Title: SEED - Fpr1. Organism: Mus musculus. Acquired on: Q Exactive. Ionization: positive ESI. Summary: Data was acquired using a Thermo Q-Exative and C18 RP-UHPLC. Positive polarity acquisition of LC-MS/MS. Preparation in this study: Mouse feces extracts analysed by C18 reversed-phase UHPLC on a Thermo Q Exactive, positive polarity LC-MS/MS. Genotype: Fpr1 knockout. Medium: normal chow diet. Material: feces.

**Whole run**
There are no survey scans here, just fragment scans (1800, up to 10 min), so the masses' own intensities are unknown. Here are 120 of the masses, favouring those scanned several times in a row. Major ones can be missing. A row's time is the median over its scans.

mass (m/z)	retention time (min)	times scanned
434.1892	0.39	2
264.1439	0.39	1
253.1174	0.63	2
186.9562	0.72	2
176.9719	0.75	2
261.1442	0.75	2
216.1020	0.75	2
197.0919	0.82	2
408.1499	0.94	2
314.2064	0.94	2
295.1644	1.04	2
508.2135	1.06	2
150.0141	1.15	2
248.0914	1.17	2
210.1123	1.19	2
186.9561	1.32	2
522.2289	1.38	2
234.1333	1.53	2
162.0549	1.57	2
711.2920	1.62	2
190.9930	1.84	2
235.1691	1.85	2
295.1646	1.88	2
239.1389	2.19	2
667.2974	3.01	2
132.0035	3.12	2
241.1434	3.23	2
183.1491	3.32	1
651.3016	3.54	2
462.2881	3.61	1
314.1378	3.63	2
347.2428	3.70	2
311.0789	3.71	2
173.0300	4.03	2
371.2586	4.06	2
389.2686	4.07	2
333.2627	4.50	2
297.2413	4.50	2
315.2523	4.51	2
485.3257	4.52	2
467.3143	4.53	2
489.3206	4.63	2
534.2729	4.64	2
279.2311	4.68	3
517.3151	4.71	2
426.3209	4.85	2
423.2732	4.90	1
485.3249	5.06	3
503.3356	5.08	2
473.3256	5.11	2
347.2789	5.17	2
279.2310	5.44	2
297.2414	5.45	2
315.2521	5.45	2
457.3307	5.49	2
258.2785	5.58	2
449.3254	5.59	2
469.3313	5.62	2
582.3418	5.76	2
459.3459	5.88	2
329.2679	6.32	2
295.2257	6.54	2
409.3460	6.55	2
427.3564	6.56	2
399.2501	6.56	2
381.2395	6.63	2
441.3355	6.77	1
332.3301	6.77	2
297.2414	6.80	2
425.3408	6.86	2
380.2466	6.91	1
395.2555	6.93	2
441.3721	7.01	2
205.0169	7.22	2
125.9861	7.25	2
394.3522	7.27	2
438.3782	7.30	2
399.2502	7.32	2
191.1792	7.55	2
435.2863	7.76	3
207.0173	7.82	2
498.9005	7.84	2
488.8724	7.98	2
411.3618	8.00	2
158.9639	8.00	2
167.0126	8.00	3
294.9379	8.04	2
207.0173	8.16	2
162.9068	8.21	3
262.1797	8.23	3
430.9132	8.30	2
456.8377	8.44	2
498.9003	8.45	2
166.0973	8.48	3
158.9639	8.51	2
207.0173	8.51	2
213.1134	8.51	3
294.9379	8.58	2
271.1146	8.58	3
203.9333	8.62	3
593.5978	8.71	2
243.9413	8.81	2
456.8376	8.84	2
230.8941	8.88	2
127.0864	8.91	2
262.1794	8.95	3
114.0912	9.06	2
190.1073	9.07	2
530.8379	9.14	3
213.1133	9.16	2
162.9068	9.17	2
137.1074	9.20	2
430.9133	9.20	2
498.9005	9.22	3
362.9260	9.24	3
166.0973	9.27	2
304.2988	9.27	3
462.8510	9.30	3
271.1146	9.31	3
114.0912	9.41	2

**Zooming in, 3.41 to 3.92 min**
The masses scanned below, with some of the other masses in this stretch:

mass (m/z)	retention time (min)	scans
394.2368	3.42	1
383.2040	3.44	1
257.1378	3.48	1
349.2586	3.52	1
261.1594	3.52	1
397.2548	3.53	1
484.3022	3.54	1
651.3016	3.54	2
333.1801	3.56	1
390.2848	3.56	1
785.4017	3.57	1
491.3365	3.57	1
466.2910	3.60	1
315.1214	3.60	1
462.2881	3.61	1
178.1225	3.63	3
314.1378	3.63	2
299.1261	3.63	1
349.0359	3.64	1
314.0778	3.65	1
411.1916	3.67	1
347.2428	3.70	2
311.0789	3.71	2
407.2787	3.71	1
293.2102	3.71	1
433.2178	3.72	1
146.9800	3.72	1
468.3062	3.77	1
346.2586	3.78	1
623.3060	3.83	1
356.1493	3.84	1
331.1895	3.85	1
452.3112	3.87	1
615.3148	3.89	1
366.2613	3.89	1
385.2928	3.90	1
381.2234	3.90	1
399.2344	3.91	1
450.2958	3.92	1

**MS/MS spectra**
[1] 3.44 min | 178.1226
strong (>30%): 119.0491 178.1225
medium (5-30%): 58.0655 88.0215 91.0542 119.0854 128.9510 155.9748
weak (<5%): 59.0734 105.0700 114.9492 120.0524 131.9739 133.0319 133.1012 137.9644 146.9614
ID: Composition C11H16NO+; not identified further.
Chance of each structure for C11H16NO [M]+:
- (3-formylphenyl)methyl-trimethylazanium, C[N+](C)(C)Cc1cccc(C=O)c1, p=0.08
- (2-formylphenyl)methyl-trimethylazanium, C[N+](C)(C)Cc1ccccc1C=O, p=0.05
- not listed, p=0.87
Peaks:
- m/z 178.1225 C11H16NO+ precursor
- m/z 133.1012 C10H13+ (loss of CH3NO)
- m/z 119.0854 C9H11+ (loss of C2H5NO)
- m/z 119.0491 C8H7O+ (loss of C3H9N)
- m/z 91.0542 C7H7+ (loss of C4H9NO)
- m/z 58.0655 C3H8N+

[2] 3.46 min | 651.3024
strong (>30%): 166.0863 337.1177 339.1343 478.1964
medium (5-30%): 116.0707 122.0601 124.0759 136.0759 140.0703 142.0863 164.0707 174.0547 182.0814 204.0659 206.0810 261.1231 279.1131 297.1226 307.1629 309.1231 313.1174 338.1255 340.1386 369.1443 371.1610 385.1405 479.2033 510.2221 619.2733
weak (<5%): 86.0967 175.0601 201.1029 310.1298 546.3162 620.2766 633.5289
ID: Ion C34H43N4O9+, likely [M+H]+ of C34H42N4O9; structure open.
Peaks:
- m/z 619.2733 C33H39N4O8+ (loss of CH4O)
- m/z 510.2221 C27H32N3O7+
- m/z 479.2033 C23H31N2O9+
- m/z 478.1964 C26H28N3O6+
- m/z 385.1405 C20H21N2O6+
- m/z 371.1610 C20H23N2O5+
- m/z 369.1443 C20H21N2O5+
- m/z 339.1343 C19H19N2O4+
- m/z 338.1255 C19H18N2O4+•
- m/z 337.1177 C19H17N2O4+
- m/z 313.1174 C17H17N2O4+
- m/z 310.1298 C15H20NO6+
- m/z 309.1231 C18H17N2O3+
- m/z 297.1226 C17H17N2O3+
- m/z 279.1131 C17H15N2O2+
- m/z 261.1231 C14H17N2O3+
- m/z 206.0810 C11H12NO3+
- m/z 204.0659 C11H10NO3+
- m/z 201.1029 C12H13N2O+
- m/z 182.0814 C9H12NO3+
- m/z 174.0547 C10H8NO2+
- m/z 166.0863 C9H12NO2+
- m/z 164.0707 C9H10NO2+
- m/z 142.0863 C7H12NO2+
- m/z 140.0703 C7H10NO2+
- m/z 136.0759 C8H10NO+
- m/z 124.0759 C7H10NO+
- m/z 122.0601 C7H8NO+
- m/z 116.0707 C5H10NO2+
- m/z 86.0967 C5H12N+

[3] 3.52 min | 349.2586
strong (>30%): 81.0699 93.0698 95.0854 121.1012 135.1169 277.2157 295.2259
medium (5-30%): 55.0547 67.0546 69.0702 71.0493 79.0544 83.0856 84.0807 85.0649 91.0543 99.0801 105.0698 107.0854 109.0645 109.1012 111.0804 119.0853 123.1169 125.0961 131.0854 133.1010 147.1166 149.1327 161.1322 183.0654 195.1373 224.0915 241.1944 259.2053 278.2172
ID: Neutral losses: 3 H2O to 295.2259. Small ions: 149.1327 C11H17+, 147.1166 C11H15+, 135.1169 C10H15+, 133.1010 C10H13+, 131.0854 C10H11+, 123.1169 C9H15+, 121.1012 C9H13+, 119.0853 C9H11+, 109.1012 C8H13+, 107.0854 C8H11+, 105.0698 C8H9+, 95.0854 C7H11+, 93.0698 C7H9+, 91.0543 C7H7+, 85.0649 C5H9O+, 84.0807 C5H10N+, 83.0856 C6H11+, 81.0699 C6H9+, 79.0544 C6H7+, 71.0493 C4H7O+, 69.0702 C5H9+, 67.0546 C5H7+, 55.0547 C4H7+. Formula: undetermined. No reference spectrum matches.

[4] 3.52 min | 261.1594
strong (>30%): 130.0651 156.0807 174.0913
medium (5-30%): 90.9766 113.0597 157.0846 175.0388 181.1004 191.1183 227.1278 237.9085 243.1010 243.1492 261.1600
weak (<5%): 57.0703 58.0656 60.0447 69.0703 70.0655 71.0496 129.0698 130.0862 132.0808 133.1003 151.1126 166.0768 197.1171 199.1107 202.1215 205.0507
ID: Ion C15H21N2O2+, likely [M+H]+ of C15H20N2O2; structure open.
Chance of each structure for C15H20N2O2 [M+H]+:
- N-[(2S)-1-hydroxy-3-(1H-indol-3-yl)propan-2-yl]butanamide, CCCC(=O)NC(CO)Cc1c[nH]c2ccccc12, p=0.40
- CC(C)C(=O)NC(CO)Cc1c[nH]c2ccccc12 (in silico), p=0.06
- not listed, p=0.54
Peaks:
- m/z 261.1600 C15H21N2O2+ precursor
- m/z 243.1492 C15H19N2O+ (loss of H2O)
- m/z 199.1107 C14H15O+ (loss of CH6N2O)
- m/z 191.1183 C11H15N2O+ (loss of C4H6O)
- m/z 181.1004 C14H13+
- m/z 174.0913 C11H12NO+ (loss of C4H9NO)
- m/z 156.0807 C11H10N+
- m/z 132.0808 C9H10N+
- m/z 130.0651 C9H8N+
- m/z 129.0698 C10H9+
- m/z 113.0597 C6H9O2+

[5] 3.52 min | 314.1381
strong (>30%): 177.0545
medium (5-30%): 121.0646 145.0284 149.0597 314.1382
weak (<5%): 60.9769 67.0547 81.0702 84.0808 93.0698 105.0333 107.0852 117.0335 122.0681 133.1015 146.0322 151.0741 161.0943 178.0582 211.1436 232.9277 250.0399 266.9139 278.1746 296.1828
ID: feruloyltyramine, C18H19NO4, [M+H]+, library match (level 2). SMILES COc1cc(C=CC(=O)NCCc2ccc(O)cc2)ccc1O.
Peaks:
- m/z 314.1382 C18H20NO4+ precursor
- m/z 177.0545 C10H9O3+ feruloyl acylium
- m/z 145.0284 C9H5O2+
- m/z 121.0646 C8H9O+ (*CCc1ccc(O)cc1)
- m/z 117.0335 C8H5O+
- m/z 93.0698 C7H9+

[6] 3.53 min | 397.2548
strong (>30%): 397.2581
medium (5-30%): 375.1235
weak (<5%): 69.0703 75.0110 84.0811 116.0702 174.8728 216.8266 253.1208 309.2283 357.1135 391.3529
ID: Small ions: 116.0702 C5H10NO2+, 84.0811 C5H10N+, 69.0703 C5H9+. Possible markers: 84.0811 (lysine or pipecolate immonium). Formula: undetermined. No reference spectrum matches.

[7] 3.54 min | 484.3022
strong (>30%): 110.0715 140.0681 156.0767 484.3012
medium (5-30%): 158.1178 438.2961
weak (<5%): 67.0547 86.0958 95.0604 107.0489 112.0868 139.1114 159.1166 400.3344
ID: Ion C24H42N3O7+, likely [M+H]+ of C24H41N3O7; structure open. A better scan would help confirm this.
Peaks:
- m/z 484.3012 C24H42N3O7+ precursor
- m/z 438.2961 C23H40N3O5+ (loss of CH2O2)
- m/z 159.1166 C12H15+
- m/z 158.1178 C8H16NO2+
- m/z 156.0767 C6H10N3O2+
- m/z 139.1114 C9H15O+
- m/z 112.0868 C5H10N3+
- m/z 110.0715 C5H8N3+
- m/z 107.0489 C7H7O+
- m/z 95.0604 C5H7N2+
- m/z 86.0958 C5H12N+
- m/z 67.0547 C5H7+

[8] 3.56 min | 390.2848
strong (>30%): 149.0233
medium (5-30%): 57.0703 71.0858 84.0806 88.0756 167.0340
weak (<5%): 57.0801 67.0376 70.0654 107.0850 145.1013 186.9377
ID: Composition C20H40NO6+; not identified further. Another ion of the same compound would help confirm this.
Peaks:
- m/z 167.0340 C8H7O4+
- m/z 149.0233 C8H5O3+
- m/z 88.0756 C4H10NO+
- m/z 84.0806 C5H10N+
- m/z 71.0858 C5H11+
- m/z 57.0703 C4H9+

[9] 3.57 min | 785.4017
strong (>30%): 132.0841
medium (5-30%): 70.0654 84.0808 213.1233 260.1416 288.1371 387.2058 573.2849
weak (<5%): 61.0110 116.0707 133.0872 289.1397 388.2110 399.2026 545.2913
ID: Ion C38H57N8O8S+, likely [M+H]+ of C38H56N8O8S; structure open.
Chance of each structure for C38H56N8O8S [M+H]+:
- CSCCC(C(=O)NC(CCC(N)=O)C(=O)NC(C(=O)NC(Cc1c[nH]c2ccccc12)C(=O)N1CCCC1C(=O)N1CCCC1C(=O)O)C(C)C)N(C)C (in silico), p=0.10
- not listed, p=0.90
Peaks:
- m/z 260.1416 C11H22N3O2S+
- m/z 132.0841 C6H14NS+
- m/z 84.0808 C5H10N+
- m/z 70.0654 C4H8N+

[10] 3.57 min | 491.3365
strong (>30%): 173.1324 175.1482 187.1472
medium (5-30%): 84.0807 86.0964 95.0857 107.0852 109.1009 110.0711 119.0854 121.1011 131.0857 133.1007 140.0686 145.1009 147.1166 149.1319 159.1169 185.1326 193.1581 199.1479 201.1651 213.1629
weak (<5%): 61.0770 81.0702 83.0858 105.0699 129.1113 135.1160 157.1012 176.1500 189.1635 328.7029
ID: Small ions: 173.1324 C13H17+, 159.1169 C12H15+, 149.1319 C11H17+, 147.1166 C11H15+, 145.1009 C11H13+, 133.1007 C10H13+, 131.0857 C10H11+, 121.1011 C9H13+, 119.0854 C9H11+, 110.0711 C5H8N3+, 109.1009 C8H13+, 107.0852 C8H11+, 95.0857 C7H11+, 86.0964 C5H12N+, 84.0807 C5H10N+. Possible markers: 84.0807 (lysine or pipecolate immonium). Formula: undetermined. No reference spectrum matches.

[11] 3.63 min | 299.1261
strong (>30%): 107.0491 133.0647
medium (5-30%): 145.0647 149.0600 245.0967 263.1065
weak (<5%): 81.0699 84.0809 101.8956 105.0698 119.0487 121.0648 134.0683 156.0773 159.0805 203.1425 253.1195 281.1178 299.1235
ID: Neutral formula C18H18O4 ([M+H]+); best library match Enterolactone, SMILES O=C1OCC(Cc2cccc(O)c2)C1Cc1cccc(O)c1.
Peaks:
- m/z 281.1178 C18H17O3+ (loss of H2O)
- m/z 263.1065 C18H15O2+ (loss of 2 H2O)
- m/z 245.0967 C18H13O+ (loss of 3 H2O)
- m/z 159.0805 C11H11O+
- m/z 149.0600 C9H9O2+
- m/z 145.0647 C10H9O+
- m/z 133.0647 C9H9O+
- m/z 121.0648 C8H9O+
- m/z 119.0487 C8H7O+
- m/z 107.0491 C7H7O+ (*Cc1cccc(O)c1)
- m/z 105.0698 C8H9+

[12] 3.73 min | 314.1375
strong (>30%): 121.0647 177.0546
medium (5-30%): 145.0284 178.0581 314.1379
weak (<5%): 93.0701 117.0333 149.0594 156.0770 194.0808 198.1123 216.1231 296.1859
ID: C18H19NO4, seen as [M+H]+. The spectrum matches feruloyltyramine, Oc1ccc(CCNC(=O)C=Cc2ccc(O)c(OC)c2)cc1 (MSI level 2).
Peaks:
- m/z 314.1379 C18H20NO4+ precursor
- m/z 194.0808 C10H12NO3+ (*NC(=O)C=Cc1ccc(O)c(OC)c1)
- m/z 177.0546 C10H9O3+ feruloyl acylium
- m/z 149.0594 C9H9O2+ (*C=Cc1ccc(O)c(OC)c1)
- m/z 145.0284 C9H5O2+
- m/z 121.0647 C8H9O+ (*CCc1ccc(O)cc1)
- m/z 117.0333 C8H5O+
- m/z 93.0701 C7H9+

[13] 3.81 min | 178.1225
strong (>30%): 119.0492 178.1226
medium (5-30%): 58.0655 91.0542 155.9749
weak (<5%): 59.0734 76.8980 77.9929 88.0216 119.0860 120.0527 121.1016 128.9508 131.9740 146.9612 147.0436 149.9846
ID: Composition C11H16NO+; not identified further.
Chance of each structure for C11H16NO [M]+:
- (3-formylphenyl)methyl-trimethylazanium, C[N+](C)(C)Cc1cccc(C=O)c1, p=0.34
- (2-formylphenyl)methyl-trimethylazanium, C[N+](C)(C)Cc1ccccc1C=O, p=0.27
- trimethyl(phenacyl)azanium, C[N+](C)(C)CC(=O)c1ccccc1, p=0.16
- (4-formylphenyl)methyl-trimethylazanium, C[N+](C)(C)Cc1ccc(C=O)cc1, p=0.04
- not listed, p=0.19
Peaks:
- m/z 178.1226 C11H16NO+ precursor
- m/z 119.0492 C8H7O+ (loss of C3H9N)
- m/z 91.0542 C7H7+ (loss of C4H9NO)
- m/z 58.0655 C3H8N+

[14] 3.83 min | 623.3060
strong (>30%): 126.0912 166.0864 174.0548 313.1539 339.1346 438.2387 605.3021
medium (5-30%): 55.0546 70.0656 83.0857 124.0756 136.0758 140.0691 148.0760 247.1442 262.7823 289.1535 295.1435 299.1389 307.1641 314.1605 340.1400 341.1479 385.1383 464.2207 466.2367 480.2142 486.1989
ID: Ion C33H43N4O8+, likely [M+H]+ of C33H42N4O8; structure open.
Peaks:
- m/z 466.2367 C31H32NO3+
- m/z 464.2207 C31H30NO3+
- m/z 438.2387 C25H32N3O4+
- m/z 385.1383 C20H21N2O6+
- m/z 341.1479 C19H21N2O4+
- m/z 339.1346 C19H19N2O4+
- m/z 314.1605 C15H24NO6+
- m/z 313.1539 C18H21N2O3+
- m/z 307.1641 C16H23N2O4+
- m/z 299.1389 C17H19N2O3+
- m/z 295.1435 C18H19N2O2+
- m/z 289.1535 C16H21N2O3+
- m/z 247.1442 C14H19N2O2+
- m/z 174.0548 C10H8NO2+
- m/z 166.0864 C9H12NO2+
- m/z 148.0760 C9H10NO+
- m/z 136.0758 C8H10NO+
- m/z 126.0912 C7H12NO+
- m/z 124.0756 C7H10NO+
- m/z 83.0857 C6H11+
- m/z 70.0656 C4H8N+
- m/z 55.0546 C4H7+

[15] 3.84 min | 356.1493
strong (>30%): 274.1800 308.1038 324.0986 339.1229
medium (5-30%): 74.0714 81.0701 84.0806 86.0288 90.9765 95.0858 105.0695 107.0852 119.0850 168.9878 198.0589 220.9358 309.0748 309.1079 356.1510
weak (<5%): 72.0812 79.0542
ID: Composition C20H22NO5+; not identified further.
Peaks:
- m/z 356.1510 C20H22NO5+ precursor
- m/z 339.1229 C20H19O5+ (loss of NH3)
- m/z 324.0986 C19H16O5+•
- m/z 308.1038 C19H16O4+•
- m/z 119.0850 C9H11+
- m/z 107.0852 C8H11+
- m/z 105.0695 C8H9+
- m/z 95.0858 C7H11+
- m/z 84.0806 C5H10N+
- m/z 81.0701 C6H9+
- m/z 79.0542 C6H7+
- m/z 72.0812 C4H10N+

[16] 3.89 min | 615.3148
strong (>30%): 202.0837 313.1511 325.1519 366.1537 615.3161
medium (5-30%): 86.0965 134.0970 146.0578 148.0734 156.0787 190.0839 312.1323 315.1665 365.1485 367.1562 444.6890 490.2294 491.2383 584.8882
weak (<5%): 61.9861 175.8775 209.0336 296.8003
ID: Ion C33H44N4NaO6+, likely [M+Na]+ of C33H44N4O6; structure open.
Chance of each structure for C33H44N4O6 [M+Na]+:
- Urobilinogen, CCC1=C(C)C(Cc2[nH]c(Cc3[nH]c(CC4NC(=O)C(C)=C4CC)c(C)c3CCC(=O)O)c(CCC(=O)O)c2C)NC1=O, p=0.61
- CCC1=C(C)C(Cc2[nH]c(Cc3[nH]c(CC4NC(=O)C(CC)=C4C)c(C)c3CCC(=O)O)c(CCC(=O)O)c2C)NC1=O, p=0.08
- not listed, p=0.31
Peaks:
- m/z 615.3161 C33H44N4NaO6+ precursor
- m/z 491.2383 C28H36NaO6+
- m/z 490.2294 C26H33N3NaO5+
- m/z 312.1323 C15H19N3NaO3+
- m/z 202.0837 C10H13NNaO2+
- m/z 190.0839 C9H13NNaO2+
- m/z 156.0787 C9H11NNa+
- m/z 148.0734 C7H11NNaO+
- m/z 146.0578 C7H9NNaO+
- m/z 134.0970 C9H12N+
- m/z 86.0965 C5H12N+

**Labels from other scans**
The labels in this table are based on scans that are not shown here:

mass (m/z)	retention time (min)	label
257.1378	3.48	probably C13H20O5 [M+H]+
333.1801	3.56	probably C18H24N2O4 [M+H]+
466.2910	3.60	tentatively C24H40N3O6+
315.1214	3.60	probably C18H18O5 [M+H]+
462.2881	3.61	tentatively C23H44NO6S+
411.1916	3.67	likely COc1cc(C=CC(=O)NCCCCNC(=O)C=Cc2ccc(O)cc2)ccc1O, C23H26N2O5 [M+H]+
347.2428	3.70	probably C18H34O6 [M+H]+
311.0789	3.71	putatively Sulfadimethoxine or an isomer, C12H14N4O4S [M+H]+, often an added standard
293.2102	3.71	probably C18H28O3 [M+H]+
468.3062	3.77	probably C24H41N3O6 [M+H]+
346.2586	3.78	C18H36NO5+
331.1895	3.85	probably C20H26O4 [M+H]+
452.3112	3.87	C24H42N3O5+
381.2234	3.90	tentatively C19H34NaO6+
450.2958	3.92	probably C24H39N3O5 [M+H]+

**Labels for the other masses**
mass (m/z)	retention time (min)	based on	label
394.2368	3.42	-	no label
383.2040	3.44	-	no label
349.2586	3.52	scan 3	no label
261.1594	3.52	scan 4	probably C15H20N2O2 [M+H]+
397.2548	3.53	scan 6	no label
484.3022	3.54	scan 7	probably C24H41N3O7 [M+H]+
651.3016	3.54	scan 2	probably C34H42N4O9 [M+H]+
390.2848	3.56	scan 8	probably C20H40NO6+
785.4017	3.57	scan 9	probably C38H56N8O8S [M+H]+
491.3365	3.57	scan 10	no label
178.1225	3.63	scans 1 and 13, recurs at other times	C11H16NO+ (perhaps background, or a peak's tail)
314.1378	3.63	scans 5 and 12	putatively feruloyltyramine, C18H19NO4 [M+H]+
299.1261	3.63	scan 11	putatively Enterolactone, C18H18O4 [M+H]+
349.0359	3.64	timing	probably [M+K]+ of the molecule that gives 311.0789 (putatively Sulfadimethoxine or an isomer), often an added standard
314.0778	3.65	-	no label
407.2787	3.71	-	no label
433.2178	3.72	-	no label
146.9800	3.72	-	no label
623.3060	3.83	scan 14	probably C33H42N4O8 [M+H]+
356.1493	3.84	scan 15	C20H22NO5+
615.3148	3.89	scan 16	probably C33H44N4O6 [M+Na]+
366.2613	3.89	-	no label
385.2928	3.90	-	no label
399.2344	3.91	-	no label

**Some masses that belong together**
- At 3.71 min, 2 masses probably come from one molecule, putatively Sulfadimethoxine or an isomer (C12H14N4O4S), often an added standard: 311.0789 [M+H]+ and 349.0359 [M+K]+.